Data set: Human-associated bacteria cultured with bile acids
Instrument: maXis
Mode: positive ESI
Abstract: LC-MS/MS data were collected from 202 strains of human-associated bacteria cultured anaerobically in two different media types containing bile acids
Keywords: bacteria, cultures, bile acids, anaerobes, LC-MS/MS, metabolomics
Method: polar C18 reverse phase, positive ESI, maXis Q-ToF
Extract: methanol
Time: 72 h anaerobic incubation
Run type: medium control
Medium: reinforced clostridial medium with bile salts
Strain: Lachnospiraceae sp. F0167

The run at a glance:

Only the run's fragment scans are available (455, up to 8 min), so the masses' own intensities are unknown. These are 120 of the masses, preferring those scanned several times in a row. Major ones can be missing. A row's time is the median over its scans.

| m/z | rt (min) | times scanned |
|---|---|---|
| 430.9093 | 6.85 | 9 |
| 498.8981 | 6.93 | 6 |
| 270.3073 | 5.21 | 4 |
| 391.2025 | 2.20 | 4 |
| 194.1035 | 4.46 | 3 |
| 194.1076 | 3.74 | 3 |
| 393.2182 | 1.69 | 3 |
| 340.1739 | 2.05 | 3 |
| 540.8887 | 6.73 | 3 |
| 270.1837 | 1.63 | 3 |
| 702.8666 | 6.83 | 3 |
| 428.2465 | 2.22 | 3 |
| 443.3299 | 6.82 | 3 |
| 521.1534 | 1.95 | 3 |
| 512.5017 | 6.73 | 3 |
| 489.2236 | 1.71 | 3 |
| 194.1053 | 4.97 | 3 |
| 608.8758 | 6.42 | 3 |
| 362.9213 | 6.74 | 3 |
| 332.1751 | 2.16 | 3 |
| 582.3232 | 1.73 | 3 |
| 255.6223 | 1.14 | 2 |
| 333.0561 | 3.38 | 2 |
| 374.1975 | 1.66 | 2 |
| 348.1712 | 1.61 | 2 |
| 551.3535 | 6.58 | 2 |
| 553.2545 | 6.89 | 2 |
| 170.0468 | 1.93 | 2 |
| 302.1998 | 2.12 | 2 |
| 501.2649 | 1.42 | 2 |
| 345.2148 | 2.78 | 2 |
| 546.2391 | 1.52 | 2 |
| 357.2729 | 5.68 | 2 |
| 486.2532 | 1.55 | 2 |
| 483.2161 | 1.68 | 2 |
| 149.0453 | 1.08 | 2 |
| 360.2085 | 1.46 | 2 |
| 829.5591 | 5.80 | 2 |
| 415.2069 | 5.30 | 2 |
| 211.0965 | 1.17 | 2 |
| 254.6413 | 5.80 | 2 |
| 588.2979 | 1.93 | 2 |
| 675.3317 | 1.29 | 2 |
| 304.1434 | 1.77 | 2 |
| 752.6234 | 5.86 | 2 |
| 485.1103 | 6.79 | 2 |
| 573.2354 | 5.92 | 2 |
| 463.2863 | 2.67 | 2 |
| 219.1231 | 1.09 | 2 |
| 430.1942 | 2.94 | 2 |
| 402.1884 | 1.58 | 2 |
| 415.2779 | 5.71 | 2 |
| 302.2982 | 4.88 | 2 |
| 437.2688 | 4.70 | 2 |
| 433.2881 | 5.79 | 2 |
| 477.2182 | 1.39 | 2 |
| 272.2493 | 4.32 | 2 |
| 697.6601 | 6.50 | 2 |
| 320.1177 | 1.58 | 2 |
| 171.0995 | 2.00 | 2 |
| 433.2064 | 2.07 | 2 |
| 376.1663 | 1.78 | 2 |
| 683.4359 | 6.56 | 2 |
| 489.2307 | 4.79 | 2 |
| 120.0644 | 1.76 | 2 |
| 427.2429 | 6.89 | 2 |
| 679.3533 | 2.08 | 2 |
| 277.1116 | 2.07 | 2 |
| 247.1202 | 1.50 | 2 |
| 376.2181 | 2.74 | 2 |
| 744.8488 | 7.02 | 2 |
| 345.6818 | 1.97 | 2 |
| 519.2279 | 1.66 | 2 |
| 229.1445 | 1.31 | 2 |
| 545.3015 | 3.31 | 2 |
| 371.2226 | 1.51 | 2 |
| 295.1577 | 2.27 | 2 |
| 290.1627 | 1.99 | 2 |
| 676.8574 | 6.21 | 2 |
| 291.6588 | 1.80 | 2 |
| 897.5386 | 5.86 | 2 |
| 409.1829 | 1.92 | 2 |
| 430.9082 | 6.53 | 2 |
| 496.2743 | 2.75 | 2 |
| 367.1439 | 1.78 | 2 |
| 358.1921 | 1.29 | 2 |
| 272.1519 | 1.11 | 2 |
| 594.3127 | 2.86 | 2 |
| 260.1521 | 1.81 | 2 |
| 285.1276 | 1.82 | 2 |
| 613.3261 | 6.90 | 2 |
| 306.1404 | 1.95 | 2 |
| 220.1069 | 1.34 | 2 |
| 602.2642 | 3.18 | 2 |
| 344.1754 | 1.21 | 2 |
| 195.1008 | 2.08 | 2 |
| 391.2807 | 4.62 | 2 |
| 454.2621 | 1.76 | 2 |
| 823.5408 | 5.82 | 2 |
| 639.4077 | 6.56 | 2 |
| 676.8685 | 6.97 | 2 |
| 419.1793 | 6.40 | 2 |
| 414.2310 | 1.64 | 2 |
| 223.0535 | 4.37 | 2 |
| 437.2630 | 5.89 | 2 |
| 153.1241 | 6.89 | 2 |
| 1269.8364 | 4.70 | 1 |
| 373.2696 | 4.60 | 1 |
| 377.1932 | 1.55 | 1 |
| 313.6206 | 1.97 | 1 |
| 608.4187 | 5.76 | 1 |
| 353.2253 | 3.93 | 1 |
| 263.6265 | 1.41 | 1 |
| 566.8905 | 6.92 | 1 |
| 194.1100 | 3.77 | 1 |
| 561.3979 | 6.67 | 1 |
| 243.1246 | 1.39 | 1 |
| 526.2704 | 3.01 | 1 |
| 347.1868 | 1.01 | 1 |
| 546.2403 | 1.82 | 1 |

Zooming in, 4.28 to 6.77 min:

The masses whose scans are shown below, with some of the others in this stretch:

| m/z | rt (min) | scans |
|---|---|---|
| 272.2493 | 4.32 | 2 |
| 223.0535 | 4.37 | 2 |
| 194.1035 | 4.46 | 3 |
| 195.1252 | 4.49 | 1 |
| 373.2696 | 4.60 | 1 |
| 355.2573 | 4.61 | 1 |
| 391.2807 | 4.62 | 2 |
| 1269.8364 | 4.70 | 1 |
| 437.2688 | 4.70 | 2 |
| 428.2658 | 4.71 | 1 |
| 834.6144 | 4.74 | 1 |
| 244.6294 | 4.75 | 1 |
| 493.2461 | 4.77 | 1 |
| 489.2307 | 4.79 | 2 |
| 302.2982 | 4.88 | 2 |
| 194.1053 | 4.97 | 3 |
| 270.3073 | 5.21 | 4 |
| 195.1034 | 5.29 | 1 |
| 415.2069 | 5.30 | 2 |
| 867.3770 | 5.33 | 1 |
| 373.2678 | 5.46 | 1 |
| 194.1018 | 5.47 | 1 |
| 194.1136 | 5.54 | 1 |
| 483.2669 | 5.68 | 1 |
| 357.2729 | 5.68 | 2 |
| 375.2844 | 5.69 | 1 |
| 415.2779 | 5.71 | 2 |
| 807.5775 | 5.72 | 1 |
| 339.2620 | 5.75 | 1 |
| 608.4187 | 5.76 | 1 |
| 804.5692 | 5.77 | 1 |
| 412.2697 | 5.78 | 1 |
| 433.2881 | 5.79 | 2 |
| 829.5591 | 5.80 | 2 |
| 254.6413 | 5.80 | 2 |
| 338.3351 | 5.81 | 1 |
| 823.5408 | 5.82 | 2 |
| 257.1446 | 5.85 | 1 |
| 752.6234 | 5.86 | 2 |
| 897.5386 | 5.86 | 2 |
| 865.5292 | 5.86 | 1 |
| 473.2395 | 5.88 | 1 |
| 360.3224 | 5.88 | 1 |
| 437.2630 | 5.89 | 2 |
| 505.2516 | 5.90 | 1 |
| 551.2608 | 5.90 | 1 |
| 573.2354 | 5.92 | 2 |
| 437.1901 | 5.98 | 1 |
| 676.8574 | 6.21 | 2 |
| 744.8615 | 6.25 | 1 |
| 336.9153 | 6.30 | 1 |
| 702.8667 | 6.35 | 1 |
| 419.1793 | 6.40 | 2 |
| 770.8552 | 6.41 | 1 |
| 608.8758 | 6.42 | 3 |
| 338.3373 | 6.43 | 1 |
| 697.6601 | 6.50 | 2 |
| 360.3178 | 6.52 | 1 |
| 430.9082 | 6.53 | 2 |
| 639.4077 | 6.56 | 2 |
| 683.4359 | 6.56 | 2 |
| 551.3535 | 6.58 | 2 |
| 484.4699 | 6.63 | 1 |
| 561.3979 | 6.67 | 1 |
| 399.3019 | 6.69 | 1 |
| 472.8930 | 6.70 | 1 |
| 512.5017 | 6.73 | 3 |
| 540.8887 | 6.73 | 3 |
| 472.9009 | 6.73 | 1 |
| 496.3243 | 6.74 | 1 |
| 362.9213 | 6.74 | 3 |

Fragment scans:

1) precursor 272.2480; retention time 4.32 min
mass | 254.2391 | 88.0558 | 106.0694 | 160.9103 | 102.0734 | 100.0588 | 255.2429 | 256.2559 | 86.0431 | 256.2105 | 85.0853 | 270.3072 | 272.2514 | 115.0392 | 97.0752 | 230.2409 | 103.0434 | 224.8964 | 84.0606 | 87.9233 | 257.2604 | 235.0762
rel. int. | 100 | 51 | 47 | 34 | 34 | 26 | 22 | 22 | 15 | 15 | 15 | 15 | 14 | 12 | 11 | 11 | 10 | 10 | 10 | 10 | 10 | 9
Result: No confident formula. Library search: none.

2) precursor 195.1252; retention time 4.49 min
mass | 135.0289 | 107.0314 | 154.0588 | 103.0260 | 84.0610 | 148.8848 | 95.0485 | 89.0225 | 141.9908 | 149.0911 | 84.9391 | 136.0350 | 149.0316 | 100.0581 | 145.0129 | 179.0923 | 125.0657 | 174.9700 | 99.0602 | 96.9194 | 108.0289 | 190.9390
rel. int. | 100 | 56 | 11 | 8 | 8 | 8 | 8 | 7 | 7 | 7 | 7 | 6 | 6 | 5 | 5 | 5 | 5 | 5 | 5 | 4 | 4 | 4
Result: No confident formula. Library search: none.

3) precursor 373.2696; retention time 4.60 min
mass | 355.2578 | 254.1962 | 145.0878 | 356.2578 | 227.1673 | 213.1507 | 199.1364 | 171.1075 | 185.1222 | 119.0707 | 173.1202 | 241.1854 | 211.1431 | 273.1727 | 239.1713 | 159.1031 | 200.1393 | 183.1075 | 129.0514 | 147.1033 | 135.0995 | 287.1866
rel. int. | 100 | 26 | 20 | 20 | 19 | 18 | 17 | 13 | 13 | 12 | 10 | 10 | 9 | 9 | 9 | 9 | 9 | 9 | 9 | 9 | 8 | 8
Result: Precursor loses H2O to 355.2578. Ranked ion formulas (unconfirmed): C19H37N2O5+, score 0.68. If right, neutral C19H36N2O5, [M+H]+. Assuming C19H37N2O5+: assigned ions: 355.2578 C19H35N2O4+, 287.1866 C15H27O5+, 211.1431 C11H19N2O2+, 119.0707 C5H11O3+. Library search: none.

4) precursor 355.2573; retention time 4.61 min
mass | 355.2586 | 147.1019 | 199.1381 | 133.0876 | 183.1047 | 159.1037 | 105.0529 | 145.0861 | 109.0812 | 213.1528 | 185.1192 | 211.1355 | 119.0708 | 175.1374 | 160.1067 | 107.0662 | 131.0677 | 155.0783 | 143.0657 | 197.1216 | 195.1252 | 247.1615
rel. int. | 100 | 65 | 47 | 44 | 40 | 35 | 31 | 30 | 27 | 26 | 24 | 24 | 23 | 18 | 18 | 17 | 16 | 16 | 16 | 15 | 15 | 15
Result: Low-mass fragments fit 147.1019 C7H15O3+, 145.0861 C7H13O3+, 119.0708 C5H11O3+. No confident formula. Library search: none.

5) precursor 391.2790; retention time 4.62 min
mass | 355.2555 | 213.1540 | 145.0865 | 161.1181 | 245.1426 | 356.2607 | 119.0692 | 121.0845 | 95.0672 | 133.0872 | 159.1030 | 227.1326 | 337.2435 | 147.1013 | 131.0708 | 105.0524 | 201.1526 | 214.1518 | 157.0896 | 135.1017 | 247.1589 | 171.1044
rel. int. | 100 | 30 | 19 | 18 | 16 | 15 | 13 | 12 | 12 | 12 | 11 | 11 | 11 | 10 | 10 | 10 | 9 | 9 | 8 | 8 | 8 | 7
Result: Low-mass fragments fit 161.1181 C8H17O3+, 145.0865 C7H13O3+, 135.1017 C6H15O3+, 131.0708 C6H11O3+. No confident formula. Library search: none.

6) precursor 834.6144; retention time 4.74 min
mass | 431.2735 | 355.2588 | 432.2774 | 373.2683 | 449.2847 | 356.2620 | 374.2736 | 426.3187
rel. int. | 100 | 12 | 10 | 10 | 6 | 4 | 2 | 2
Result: Ion formula probably C48H84NO10+. Estimated probability 0.61.
Peaks:
431.2735 = C33H35+
449.2847 = C33H37O+

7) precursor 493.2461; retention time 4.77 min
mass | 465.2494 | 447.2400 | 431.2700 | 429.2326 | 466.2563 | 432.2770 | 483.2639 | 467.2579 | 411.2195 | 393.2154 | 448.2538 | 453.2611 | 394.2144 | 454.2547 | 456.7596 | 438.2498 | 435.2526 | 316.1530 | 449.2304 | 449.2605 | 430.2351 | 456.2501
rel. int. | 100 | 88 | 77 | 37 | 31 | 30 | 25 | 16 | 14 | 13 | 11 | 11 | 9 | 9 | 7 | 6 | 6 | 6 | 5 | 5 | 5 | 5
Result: Ion formula probably C27H33N4O5+. This scan alone may not settle the call.

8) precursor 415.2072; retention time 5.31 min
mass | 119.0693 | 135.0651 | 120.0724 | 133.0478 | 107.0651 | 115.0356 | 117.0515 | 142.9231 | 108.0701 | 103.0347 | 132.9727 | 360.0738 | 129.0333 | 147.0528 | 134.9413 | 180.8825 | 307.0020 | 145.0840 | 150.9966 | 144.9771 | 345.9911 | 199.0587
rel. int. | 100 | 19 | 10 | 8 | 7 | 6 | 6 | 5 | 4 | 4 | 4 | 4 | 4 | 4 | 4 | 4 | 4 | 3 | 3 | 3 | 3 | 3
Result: Ion formula probably C22H32NaO6+. This scan alone may not settle the call. Estimated probability 0.71.
Peaks:
115.0356 = C3H8NaO3+
119.0693 = C5H11O3+
129.0333 = C9H5O+
135.0651 = C5H11O4+

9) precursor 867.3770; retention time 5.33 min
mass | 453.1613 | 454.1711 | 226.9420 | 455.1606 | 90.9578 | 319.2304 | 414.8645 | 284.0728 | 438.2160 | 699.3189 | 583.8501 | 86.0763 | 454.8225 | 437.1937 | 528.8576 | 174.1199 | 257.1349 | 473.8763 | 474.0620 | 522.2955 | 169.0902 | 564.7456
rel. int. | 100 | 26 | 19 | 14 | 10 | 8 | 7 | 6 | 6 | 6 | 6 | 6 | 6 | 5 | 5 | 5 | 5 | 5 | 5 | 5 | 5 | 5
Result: Ion formula probably C44H60NaO16+. Estimated probability 0.51.
Peaks:
257.1349 = C11H22NaO5+

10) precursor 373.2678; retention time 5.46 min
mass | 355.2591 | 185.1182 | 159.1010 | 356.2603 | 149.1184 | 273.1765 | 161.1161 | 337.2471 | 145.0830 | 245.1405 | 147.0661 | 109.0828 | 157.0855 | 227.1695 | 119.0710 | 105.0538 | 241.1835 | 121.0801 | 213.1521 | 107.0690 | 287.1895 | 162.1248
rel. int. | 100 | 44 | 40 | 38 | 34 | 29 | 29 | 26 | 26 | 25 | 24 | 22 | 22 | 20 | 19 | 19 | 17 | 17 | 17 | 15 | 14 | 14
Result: Ion formula probably C19H37N2O5+. This scan alone may not settle the call.

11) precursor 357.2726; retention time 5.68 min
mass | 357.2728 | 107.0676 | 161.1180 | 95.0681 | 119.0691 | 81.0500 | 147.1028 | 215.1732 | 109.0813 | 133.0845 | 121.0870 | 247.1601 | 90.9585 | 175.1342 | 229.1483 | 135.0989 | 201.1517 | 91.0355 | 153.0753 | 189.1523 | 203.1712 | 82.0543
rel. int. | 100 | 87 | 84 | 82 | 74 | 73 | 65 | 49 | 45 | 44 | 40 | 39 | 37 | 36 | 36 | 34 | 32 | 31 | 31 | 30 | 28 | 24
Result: Low-mass fragments fit 161.1180 C8H17O3+. No confident formula. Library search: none.

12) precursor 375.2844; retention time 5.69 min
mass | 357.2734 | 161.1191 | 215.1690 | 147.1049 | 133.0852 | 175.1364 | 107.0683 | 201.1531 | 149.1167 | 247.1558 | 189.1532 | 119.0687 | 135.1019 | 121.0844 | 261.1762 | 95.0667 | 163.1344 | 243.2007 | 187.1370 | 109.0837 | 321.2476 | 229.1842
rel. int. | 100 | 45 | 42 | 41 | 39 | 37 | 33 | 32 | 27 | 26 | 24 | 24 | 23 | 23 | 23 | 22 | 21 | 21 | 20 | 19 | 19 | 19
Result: Precursor loses H2O to 357.2734. Low-mass fragments fit 149.1167 C7H17O3+, 135.1019 C6H15O3+. No confident formula. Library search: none.

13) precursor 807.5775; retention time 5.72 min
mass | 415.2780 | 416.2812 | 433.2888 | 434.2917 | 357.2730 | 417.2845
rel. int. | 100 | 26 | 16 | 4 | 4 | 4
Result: Ion formula probably C48H80NaO8+. This scan alone may not settle the call.

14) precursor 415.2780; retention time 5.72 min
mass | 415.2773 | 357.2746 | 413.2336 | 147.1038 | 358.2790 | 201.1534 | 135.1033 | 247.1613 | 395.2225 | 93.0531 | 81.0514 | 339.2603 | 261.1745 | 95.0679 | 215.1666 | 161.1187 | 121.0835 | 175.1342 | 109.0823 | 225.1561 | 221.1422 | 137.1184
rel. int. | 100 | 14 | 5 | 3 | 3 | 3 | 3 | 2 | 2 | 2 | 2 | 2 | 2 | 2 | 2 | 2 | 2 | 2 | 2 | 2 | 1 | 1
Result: No confident formula. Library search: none.

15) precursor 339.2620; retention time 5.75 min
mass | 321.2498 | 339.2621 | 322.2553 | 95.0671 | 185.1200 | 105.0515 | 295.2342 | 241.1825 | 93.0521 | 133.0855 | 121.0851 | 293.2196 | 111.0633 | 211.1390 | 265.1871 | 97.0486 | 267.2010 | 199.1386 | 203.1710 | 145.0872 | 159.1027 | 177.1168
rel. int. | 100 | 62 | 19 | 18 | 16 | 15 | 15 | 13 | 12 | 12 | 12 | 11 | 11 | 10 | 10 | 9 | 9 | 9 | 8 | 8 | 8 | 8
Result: Precursor loses C2H6O to 293.2196. Low-mass fragments fit 121.0851 C5H13O3+. No confident formula. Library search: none.

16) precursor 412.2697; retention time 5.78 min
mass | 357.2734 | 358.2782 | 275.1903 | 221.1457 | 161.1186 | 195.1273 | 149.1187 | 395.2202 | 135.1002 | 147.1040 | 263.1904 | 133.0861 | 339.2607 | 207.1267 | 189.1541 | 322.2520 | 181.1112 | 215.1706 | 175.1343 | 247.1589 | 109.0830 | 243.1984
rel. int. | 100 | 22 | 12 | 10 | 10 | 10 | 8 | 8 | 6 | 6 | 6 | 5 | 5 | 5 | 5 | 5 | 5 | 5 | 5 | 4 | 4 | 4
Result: Ion formula probably C22H38NO6+. This scan alone may not settle the call. Much of the strong signal is not assigned to this ion.

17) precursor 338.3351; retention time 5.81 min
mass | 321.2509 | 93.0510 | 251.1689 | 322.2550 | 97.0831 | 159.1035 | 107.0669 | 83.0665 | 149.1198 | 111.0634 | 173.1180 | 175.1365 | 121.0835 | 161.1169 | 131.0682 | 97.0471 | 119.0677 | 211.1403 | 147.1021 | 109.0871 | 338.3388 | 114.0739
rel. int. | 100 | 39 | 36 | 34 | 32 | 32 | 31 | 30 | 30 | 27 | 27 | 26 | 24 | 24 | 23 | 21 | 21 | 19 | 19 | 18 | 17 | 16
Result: No confident formula. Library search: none.

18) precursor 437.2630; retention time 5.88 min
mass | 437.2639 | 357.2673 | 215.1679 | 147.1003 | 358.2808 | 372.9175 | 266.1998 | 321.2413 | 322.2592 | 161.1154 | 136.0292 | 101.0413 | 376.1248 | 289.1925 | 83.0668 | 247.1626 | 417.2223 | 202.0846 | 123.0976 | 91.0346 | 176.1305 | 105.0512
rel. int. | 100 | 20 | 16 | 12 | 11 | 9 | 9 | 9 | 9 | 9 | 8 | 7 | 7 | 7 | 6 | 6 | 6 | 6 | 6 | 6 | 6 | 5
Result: No confident formula. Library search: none.

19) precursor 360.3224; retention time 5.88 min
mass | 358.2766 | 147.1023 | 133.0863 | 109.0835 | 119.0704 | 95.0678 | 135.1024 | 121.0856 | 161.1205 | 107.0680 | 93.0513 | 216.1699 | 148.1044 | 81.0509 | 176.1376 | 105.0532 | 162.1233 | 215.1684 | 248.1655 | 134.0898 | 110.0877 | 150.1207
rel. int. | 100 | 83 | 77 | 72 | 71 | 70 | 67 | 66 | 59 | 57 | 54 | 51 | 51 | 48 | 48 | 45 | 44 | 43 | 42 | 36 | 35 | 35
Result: Ion formula probably C22H43NNaO+. This ion alone may not settle the call. Much of the strong signal is not assigned to this ion.

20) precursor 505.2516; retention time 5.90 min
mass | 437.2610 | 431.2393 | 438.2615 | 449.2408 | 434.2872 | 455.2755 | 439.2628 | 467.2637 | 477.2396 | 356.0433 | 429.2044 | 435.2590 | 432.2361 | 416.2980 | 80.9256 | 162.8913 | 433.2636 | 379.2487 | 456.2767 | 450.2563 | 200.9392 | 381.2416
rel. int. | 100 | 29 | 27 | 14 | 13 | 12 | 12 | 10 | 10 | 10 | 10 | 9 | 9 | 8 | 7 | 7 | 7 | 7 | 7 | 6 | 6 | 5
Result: Ion formula probably C25H37N4O5S+. This scan alone may not settle the call.

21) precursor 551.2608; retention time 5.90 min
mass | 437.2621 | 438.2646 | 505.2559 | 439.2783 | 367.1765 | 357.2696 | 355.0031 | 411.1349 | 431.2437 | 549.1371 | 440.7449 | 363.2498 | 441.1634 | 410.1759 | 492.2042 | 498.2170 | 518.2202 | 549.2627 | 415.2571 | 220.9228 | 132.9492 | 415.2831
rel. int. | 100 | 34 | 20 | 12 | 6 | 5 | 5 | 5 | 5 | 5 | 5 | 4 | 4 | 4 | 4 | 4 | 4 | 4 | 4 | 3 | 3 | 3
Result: Ion formula probably C30H40NaO8+. This scan alone may not settle the call.

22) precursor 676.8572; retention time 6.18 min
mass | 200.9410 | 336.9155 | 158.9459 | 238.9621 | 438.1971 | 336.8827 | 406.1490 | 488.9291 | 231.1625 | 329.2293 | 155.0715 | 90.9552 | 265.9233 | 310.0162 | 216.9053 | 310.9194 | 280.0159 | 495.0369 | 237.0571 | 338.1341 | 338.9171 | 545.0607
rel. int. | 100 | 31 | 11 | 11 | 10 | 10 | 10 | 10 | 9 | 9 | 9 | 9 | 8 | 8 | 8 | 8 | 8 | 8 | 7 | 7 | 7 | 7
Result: Reads as inorganic or metal-containing ion. Estimated probability 0.65.

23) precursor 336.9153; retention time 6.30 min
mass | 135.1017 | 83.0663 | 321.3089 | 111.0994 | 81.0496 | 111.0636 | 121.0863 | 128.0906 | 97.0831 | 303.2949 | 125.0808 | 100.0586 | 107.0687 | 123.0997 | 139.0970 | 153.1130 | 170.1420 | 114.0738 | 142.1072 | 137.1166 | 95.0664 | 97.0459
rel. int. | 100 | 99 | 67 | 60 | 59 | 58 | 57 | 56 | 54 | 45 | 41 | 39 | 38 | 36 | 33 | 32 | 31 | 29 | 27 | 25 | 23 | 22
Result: Low-mass fragments fit 135.1017 C6H15O3+, 121.0863 C5H13O3+. No confident formula. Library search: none.

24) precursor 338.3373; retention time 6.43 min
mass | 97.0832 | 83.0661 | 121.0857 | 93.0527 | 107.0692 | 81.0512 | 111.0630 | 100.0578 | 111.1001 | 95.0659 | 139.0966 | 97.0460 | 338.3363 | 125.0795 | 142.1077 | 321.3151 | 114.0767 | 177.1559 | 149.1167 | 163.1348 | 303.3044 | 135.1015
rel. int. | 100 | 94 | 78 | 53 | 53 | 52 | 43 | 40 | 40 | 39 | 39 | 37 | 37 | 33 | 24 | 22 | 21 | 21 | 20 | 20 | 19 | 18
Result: Low-mass fragments fit 135.1015 C6H15O3+, 121.0857 C5H13O3+. No confident formula. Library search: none.

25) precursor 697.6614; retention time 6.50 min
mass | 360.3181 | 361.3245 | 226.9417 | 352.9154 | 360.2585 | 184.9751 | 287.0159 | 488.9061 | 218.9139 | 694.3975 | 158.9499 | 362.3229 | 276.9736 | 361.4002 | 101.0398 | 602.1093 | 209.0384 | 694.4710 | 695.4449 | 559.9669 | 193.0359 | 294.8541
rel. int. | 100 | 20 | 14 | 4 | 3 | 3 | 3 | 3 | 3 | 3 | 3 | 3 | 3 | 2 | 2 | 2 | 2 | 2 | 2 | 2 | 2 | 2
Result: Ion formula probably C44H86N2NaO2+. This scan alone may not settle the call. Much of the strong signal is not assigned to this ion.

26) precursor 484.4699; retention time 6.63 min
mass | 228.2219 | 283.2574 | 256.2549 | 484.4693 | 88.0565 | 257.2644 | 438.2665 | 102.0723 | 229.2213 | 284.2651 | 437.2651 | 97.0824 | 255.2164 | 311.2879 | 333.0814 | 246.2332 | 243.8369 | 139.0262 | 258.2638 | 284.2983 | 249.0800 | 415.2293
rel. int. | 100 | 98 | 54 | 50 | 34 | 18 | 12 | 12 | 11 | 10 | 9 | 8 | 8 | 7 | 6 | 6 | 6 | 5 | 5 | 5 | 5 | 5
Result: Ion formula probably C30H62NO3+. This scan alone may not settle the call. Much of the strong signal is not assigned to this ion.

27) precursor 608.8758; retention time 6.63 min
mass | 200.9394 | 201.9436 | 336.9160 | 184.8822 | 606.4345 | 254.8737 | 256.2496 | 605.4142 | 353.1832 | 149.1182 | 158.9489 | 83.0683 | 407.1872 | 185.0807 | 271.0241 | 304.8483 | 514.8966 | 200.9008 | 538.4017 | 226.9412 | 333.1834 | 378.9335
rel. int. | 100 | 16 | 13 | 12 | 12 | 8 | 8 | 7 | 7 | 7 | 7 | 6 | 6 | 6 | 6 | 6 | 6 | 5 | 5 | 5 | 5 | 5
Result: Reads as inorganic or metal-containing ion. This scan alone may not settle the call. Estimated probability 0.78.

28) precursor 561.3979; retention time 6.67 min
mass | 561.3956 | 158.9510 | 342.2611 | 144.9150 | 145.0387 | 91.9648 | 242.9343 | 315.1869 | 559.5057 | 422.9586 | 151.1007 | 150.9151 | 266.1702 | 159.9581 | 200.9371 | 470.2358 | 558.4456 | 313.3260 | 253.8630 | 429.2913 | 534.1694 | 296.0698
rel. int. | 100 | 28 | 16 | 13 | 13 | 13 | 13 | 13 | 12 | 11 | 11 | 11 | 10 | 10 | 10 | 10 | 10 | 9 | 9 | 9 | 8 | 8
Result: Ion formula probably C28H58NaO9+. This scan alone may not settle the call.

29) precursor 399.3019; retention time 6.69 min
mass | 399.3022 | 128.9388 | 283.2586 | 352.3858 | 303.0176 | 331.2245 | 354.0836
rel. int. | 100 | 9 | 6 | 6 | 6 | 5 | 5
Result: Ion formula probably C25H39N2O2+. This scan alone may not settle the call.

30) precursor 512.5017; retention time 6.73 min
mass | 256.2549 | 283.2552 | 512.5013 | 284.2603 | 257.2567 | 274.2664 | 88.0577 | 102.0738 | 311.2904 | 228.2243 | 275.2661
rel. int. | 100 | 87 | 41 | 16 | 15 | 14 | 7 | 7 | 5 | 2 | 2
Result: Ion formula C32H66NO3+; adduct and structure open. This scan alone may not settle the call. Much of the strong signal is not assigned to this ion.

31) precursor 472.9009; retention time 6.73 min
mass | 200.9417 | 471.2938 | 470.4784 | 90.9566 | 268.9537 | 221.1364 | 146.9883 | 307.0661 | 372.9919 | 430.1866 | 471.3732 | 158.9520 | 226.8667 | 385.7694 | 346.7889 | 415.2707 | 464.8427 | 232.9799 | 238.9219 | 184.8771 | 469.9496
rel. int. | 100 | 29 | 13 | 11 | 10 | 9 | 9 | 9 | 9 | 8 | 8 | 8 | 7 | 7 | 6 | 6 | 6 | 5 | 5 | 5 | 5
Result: Reads as inorganic or metal-containing ion. This scan alone may not settle the call. Estimated probability 0.57.

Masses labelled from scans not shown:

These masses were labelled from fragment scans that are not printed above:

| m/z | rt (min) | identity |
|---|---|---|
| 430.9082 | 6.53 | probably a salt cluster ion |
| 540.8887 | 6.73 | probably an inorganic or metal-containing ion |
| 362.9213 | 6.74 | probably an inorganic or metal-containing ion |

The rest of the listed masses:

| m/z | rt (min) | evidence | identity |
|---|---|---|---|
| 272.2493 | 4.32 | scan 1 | unknown |
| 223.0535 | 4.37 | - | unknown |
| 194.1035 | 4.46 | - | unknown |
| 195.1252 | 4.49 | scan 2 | unknown |
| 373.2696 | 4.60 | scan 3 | unknown |
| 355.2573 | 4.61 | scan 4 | unknown |
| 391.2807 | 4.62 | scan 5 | unknown |
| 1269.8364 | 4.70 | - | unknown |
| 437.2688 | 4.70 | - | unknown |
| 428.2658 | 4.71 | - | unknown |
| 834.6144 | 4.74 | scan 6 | tentatively C48H84NO10+ |
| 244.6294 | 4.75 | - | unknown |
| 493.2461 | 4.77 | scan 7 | tentatively C27H33N4O5+ |
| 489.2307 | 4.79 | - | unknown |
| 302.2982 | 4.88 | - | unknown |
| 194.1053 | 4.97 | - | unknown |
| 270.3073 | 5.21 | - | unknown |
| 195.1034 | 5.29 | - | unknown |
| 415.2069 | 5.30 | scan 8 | tentatively C22H32NaO6+ |
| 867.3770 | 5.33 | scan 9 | tentatively C44H60NaO16+ |
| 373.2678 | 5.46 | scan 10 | tentatively C19H37N2O5+ |
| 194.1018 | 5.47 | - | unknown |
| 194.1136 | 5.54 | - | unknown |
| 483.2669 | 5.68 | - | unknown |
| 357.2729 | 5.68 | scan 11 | unknown |
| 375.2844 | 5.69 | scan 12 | unknown |
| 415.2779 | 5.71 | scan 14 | unknown |
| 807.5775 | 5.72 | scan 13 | tentatively C48H80NaO8+ |
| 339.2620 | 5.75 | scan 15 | unknown |
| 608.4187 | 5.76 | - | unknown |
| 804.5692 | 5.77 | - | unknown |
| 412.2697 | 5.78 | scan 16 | tentatively C22H38NO6+ (the spectrum may be mixed) |
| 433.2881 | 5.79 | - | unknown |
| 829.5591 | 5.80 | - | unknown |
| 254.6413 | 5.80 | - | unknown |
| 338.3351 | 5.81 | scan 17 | unknown |
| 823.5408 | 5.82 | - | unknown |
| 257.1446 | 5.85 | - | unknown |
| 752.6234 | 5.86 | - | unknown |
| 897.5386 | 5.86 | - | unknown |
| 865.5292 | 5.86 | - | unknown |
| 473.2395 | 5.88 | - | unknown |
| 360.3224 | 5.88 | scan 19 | tentatively C22H43NNaO+ (the spectrum may be mixed) |
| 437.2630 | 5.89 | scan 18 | unknown |
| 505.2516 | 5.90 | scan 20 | tentatively C25H37N4O5S+ |
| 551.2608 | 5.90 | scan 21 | tentatively C30H40NaO8+ |
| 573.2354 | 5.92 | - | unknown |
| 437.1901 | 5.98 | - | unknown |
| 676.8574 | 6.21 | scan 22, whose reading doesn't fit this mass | unknown |
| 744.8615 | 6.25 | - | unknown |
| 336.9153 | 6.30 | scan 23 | unknown |
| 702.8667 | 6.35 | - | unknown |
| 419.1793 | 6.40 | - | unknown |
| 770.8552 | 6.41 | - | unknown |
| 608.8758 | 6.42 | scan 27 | probably an inorganic or metal-containing ion |
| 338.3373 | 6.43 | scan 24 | unknown |
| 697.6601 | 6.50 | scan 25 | tentatively C44H86N2NaO2+ (the spectrum may be mixed) |
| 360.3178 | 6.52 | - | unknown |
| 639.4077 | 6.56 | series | probably a PEG-type polymer or detergent, one of a series 44.026 Da apart in neutral mass |
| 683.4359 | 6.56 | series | probably a PEG-type polymer or detergent, one of a series 44.026 Da apart in neutral mass |
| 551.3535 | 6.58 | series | probably a PEG-type polymer or detergent, one of a series 44.026 Da apart in neutral mass |
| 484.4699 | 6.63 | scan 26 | tentatively C30H62NO3+ (the spectrum may be mixed) |
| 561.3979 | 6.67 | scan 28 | tentatively C28H58NaO9+ |
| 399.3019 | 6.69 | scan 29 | tentatively C25H39N2O2+ |
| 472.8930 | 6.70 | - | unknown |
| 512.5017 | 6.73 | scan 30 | probably C32H66NO3+ (the spectrum may be mixed) |
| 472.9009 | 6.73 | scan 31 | probably an inorganic or metal-containing ion |
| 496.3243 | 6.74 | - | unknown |